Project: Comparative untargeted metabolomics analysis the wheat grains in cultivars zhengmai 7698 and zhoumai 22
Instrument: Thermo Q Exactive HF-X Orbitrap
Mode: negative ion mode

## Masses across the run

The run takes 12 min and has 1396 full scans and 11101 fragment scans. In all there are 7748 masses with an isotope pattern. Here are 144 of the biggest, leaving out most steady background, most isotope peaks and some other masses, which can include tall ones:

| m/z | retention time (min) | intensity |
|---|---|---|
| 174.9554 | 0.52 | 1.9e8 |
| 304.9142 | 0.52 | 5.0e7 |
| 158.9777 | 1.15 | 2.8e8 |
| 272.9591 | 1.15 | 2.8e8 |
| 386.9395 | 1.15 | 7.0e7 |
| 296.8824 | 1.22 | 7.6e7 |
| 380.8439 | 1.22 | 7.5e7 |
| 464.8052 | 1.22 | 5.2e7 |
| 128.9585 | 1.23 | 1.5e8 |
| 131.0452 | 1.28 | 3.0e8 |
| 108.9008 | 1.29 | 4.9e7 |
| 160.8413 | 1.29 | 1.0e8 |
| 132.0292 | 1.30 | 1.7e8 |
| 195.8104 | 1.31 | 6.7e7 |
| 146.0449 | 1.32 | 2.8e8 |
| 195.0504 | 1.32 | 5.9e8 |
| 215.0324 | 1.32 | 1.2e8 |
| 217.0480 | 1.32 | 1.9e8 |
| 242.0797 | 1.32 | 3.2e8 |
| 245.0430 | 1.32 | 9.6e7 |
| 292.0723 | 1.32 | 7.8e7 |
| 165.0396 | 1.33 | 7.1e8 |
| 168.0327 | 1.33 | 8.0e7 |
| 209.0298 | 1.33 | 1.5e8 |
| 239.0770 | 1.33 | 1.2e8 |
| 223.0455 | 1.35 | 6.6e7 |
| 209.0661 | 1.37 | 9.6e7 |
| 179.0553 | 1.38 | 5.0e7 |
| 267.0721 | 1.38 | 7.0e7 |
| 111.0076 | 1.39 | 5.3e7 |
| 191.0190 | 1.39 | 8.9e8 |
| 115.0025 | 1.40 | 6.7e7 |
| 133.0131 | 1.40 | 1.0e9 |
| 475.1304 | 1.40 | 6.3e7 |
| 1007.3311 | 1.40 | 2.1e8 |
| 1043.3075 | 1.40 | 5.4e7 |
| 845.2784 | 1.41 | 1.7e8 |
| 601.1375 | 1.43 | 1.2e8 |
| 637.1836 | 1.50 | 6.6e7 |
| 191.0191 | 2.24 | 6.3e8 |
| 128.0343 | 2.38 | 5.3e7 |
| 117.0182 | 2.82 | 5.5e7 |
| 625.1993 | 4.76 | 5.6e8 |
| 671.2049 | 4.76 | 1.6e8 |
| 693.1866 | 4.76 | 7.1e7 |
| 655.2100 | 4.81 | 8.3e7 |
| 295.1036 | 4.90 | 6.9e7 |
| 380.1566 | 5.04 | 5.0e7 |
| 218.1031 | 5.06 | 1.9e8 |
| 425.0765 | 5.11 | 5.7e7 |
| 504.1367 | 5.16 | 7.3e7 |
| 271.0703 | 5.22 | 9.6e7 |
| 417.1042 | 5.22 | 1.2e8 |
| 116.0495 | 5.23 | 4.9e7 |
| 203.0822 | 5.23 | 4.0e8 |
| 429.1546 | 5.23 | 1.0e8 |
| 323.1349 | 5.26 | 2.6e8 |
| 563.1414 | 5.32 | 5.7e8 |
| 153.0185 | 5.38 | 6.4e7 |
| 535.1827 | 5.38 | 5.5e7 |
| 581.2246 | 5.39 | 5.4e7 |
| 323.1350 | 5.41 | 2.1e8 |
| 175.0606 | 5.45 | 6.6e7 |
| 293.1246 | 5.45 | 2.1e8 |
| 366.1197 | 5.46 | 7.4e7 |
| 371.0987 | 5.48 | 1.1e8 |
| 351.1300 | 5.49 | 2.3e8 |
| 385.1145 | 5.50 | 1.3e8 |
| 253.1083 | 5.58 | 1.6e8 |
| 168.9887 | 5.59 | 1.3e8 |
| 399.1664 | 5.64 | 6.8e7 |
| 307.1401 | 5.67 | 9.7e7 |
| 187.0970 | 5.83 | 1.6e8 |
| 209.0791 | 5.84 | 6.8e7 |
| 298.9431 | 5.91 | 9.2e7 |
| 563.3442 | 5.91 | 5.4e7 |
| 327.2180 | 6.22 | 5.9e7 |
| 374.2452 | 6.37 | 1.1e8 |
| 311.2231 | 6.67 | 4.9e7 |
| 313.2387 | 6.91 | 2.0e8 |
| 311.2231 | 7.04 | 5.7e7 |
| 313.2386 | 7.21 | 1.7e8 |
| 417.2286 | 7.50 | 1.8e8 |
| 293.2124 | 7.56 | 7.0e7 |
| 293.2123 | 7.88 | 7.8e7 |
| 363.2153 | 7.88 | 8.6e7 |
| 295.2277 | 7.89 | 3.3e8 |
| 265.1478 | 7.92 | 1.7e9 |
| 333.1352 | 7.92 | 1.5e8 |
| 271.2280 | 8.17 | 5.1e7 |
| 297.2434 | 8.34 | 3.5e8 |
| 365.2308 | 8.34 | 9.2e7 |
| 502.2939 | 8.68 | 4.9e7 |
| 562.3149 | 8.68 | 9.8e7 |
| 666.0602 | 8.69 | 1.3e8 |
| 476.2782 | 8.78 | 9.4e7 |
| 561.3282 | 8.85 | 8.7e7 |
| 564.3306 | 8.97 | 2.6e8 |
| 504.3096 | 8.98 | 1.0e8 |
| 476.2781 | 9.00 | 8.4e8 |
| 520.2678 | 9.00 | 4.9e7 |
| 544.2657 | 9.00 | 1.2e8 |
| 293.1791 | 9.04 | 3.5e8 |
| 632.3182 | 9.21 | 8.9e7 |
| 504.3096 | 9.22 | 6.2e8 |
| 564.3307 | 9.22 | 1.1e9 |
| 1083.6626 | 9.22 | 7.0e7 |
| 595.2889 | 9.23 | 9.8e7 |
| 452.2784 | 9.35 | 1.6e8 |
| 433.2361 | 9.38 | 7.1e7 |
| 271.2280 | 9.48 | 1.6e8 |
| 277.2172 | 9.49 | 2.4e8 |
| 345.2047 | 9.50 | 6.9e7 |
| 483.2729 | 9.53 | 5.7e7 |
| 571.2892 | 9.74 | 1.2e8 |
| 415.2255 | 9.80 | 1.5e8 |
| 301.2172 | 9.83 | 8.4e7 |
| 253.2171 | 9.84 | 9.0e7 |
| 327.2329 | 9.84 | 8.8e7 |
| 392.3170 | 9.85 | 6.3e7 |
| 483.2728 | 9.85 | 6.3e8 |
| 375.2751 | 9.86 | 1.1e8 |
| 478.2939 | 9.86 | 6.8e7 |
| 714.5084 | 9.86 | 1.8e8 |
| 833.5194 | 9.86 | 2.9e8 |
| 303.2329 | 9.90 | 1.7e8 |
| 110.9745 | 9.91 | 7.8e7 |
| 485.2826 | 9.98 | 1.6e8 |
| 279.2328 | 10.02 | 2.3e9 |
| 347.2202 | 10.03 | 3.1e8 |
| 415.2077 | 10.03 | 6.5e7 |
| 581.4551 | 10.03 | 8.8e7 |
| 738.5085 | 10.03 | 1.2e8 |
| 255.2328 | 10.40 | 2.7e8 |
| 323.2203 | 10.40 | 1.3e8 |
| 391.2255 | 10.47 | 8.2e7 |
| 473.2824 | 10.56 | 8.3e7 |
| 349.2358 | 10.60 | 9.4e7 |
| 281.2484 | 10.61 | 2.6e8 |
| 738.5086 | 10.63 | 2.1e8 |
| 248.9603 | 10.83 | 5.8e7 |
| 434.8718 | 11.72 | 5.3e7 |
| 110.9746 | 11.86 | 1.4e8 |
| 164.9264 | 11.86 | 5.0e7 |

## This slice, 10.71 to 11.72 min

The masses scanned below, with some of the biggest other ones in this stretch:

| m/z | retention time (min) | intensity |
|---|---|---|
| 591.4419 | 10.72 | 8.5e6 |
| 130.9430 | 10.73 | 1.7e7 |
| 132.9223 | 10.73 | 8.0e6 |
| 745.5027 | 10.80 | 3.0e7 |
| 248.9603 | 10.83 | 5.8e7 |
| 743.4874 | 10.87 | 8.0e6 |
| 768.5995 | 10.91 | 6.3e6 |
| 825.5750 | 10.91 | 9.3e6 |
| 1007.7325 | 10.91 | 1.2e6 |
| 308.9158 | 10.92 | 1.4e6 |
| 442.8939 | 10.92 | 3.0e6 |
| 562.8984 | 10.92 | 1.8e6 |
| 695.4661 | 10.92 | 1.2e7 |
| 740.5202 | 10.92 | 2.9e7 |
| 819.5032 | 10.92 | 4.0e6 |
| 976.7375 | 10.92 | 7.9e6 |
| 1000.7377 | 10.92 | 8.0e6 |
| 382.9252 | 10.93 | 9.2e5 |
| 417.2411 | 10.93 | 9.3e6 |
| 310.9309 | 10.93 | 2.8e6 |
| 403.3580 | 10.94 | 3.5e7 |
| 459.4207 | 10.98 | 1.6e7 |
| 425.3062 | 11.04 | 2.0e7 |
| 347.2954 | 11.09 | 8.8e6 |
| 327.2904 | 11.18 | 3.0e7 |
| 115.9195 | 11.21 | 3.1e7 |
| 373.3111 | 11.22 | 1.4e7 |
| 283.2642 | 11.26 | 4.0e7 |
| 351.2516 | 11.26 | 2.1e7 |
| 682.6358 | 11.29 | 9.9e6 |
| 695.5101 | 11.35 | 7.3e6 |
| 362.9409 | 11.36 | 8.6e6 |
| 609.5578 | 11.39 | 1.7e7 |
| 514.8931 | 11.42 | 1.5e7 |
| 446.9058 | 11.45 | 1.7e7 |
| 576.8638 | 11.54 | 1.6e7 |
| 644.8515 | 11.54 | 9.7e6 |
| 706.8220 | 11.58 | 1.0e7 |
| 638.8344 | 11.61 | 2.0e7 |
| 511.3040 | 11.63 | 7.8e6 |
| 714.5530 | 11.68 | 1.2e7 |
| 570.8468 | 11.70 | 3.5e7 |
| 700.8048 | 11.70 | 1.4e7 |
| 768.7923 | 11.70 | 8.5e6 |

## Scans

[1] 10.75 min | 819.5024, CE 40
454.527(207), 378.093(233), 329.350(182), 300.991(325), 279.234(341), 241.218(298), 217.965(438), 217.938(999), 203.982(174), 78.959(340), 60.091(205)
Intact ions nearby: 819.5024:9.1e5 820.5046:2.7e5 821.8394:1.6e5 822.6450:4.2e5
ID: Tentative composition C42H76O13P-. A better scan would help confirm this.

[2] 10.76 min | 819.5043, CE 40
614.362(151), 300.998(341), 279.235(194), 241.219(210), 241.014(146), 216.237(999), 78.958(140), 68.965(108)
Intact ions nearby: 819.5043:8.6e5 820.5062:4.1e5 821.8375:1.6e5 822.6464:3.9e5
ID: Tentative composition C42H76O13P-.

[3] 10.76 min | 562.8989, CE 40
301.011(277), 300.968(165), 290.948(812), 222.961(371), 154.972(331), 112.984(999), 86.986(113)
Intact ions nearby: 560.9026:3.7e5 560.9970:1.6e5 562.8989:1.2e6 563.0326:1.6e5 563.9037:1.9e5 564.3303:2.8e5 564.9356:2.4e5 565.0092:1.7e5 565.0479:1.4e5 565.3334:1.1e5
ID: Likely inorganic or metal-containing ion. Estimated probability 0.80.

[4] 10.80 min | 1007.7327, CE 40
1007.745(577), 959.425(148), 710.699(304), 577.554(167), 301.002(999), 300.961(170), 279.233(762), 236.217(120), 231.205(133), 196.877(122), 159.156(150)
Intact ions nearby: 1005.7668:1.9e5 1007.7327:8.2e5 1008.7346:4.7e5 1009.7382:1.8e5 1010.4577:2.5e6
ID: Tentative composition C58H104O11P-. A better scan would help confirm this.

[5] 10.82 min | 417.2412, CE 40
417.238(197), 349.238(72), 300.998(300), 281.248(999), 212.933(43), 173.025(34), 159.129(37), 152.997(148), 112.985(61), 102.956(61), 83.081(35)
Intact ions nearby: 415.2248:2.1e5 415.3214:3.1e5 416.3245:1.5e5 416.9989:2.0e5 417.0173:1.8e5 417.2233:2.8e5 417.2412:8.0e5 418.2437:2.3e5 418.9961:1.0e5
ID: Tentative composition C21H38O6P-. A better scan would help confirm this.

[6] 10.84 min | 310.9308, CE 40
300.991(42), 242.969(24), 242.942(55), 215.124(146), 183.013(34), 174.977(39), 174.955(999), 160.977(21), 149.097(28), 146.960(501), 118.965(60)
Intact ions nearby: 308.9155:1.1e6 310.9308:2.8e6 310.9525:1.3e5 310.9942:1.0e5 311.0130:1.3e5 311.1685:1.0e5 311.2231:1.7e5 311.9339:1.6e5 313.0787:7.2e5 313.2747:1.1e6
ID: Likely inorganic or metal-containing ion. Estimated probability 0.80.

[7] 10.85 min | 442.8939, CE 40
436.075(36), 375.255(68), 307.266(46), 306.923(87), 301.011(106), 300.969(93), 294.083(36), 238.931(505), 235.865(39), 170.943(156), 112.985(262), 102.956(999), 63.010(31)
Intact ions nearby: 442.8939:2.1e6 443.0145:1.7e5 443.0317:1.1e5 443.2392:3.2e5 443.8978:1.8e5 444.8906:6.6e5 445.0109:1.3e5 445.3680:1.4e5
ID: Likely inorganic or metal-containing ion. Estimated probability 0.80.

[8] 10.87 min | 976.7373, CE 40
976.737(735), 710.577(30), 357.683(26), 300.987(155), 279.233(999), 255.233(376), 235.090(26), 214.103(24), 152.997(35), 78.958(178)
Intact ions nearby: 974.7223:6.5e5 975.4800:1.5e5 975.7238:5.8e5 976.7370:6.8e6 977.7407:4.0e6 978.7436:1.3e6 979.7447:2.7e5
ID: Tentative composition C57H103NO9P-.

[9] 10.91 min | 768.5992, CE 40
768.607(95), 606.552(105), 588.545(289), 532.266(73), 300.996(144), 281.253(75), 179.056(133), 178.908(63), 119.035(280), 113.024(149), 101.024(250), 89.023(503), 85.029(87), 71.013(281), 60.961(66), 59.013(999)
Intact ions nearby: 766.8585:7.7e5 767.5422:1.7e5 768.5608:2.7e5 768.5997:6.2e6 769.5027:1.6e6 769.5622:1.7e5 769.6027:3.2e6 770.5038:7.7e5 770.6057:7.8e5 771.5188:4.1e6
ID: [M-H]- of HexCer 38:2;O3, C44H83NO9. Estimated probability 0.90.
Assigned peaks:
119.035 = C4H7O4-
113.024 = C5H5O3-
101.024 = C4H5O3-
89.023 = C3H5O3-
85.029 = C4H5O2-
71.013 = C3H3O2-
59.013 = C2H3O2-

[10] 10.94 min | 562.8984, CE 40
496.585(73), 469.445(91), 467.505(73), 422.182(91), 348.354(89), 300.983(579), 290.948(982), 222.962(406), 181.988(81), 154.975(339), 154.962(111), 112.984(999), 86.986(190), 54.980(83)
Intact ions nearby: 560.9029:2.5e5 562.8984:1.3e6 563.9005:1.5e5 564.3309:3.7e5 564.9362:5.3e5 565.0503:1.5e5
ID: Likely inorganic or metal-containing ion. Estimated probability 0.80.

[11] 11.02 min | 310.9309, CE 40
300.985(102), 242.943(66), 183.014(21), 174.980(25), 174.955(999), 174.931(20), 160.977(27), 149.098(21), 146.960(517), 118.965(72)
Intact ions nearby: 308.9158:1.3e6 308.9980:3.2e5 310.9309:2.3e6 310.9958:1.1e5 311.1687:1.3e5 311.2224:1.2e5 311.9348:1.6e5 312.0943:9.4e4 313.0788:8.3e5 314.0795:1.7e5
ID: Likely inorganic or metal-containing ion. Estimated probability 0.80.

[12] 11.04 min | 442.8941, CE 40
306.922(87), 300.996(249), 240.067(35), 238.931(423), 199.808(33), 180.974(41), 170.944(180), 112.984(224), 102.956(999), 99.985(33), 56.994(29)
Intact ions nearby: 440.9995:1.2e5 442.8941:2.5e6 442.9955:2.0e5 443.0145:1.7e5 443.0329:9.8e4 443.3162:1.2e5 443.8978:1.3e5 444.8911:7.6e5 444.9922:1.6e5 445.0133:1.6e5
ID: Likely inorganic or metal-containing ion. Estimated probability 0.80.

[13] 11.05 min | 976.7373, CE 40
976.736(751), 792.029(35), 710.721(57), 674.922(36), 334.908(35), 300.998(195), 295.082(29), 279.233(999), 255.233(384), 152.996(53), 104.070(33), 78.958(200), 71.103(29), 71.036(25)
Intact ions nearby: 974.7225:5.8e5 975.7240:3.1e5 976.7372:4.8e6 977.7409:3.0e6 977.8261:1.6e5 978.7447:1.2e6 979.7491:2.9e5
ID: Tentative composition C57H103NO9P-.

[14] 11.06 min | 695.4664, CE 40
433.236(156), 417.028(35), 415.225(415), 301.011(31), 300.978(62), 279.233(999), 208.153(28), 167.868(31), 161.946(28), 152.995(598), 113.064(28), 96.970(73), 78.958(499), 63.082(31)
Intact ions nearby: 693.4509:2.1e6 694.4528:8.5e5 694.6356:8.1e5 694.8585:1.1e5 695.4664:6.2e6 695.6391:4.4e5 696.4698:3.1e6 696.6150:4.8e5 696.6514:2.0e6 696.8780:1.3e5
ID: [M-H]- of PA 18:2_18:2, C39H69O8P (rule-based lipid annotation).
Assigned peaks:
152.995 = C3H6O5P-
96.970 = H2O4P-
78.958 = O3P-

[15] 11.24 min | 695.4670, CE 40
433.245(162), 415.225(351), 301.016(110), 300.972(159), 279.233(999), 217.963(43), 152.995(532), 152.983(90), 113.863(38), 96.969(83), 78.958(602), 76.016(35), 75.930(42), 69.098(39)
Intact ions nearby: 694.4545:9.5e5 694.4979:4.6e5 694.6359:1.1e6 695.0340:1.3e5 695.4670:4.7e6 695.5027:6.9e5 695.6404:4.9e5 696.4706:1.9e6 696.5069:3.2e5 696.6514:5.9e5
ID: phosphatidic acid; PA 18:2_18:2; C39H69O8P; [M-H]-.
Assigned peaks:
152.995 = C3H6O5P-
96.969 = H2O4P-
78.958 = O3P-

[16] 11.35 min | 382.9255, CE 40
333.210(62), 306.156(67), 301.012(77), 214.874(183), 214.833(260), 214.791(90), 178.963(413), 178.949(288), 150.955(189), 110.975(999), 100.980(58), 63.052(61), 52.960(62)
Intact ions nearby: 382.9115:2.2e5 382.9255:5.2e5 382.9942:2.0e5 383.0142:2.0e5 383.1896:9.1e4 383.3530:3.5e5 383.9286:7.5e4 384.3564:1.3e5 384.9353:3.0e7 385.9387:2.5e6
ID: Likely inorganic or metal-containing ion. Estimated probability 0.80. The spectrum may be mixed.

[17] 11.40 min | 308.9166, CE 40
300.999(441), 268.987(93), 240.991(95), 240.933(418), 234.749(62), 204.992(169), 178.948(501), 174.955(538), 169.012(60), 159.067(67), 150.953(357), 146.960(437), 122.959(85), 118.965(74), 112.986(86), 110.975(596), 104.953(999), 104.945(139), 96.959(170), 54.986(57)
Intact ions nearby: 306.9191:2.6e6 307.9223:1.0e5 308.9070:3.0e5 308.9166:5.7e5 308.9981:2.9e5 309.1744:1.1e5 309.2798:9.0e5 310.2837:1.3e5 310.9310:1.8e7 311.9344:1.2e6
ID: Likely inorganic or metal-containing ion. Estimated probability 0.80. The spectrum may be mixed.

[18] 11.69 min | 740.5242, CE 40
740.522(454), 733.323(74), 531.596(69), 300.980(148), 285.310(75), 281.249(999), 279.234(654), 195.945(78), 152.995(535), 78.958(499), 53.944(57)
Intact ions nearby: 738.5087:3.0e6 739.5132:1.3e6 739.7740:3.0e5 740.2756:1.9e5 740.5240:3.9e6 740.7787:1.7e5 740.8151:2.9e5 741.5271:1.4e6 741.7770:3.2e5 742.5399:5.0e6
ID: Ion formula C41H75NO8P-; adduct and structure open.

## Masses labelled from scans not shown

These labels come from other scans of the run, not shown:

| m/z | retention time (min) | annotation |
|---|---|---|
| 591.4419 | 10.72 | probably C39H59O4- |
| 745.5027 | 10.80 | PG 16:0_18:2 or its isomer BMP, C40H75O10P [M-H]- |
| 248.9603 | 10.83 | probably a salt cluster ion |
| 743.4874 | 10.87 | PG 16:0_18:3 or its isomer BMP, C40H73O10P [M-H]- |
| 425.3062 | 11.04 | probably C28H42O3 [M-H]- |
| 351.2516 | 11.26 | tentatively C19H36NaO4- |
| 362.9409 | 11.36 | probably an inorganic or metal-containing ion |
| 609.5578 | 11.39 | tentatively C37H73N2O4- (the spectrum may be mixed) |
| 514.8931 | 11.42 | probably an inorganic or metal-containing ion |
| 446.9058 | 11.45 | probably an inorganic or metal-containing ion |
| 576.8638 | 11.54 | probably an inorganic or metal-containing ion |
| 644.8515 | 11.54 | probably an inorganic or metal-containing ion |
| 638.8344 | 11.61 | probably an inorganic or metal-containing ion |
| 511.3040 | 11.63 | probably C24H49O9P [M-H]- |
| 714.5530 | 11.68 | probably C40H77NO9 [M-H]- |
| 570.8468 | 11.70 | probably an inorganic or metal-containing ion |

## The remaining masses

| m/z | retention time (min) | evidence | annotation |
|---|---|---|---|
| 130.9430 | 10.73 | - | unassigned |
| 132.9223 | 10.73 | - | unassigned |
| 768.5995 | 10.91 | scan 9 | HexCer 38:2;O3, C44H83NO9 [M-H]- |
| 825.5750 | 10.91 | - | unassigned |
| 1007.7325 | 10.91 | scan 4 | tentatively C58H104O11P- |
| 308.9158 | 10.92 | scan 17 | probably an inorganic or metal-containing ion |
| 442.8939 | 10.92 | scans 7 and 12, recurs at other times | probably an inorganic or metal-containing ion (perhaps background, or a peak's tail) |
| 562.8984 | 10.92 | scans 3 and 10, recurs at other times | probably an inorganic or metal-containing ion (perhaps background, or a peak's tail) |
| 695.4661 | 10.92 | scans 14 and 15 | PA 18:2_18:2, C39H69O8P [M-H]- |
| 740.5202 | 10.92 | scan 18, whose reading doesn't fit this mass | unassigned |
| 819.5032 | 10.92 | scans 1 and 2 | tentatively C42H76O13P- |
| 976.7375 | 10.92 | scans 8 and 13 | tentatively C57H103NO9P- |
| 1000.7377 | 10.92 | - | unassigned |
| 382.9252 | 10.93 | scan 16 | probably an inorganic or metal-containing ion |
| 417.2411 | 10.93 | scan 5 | tentatively C21H38O6P- |
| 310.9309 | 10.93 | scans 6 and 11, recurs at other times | probably an inorganic or metal-containing ion (perhaps background, or a peak's tail) |
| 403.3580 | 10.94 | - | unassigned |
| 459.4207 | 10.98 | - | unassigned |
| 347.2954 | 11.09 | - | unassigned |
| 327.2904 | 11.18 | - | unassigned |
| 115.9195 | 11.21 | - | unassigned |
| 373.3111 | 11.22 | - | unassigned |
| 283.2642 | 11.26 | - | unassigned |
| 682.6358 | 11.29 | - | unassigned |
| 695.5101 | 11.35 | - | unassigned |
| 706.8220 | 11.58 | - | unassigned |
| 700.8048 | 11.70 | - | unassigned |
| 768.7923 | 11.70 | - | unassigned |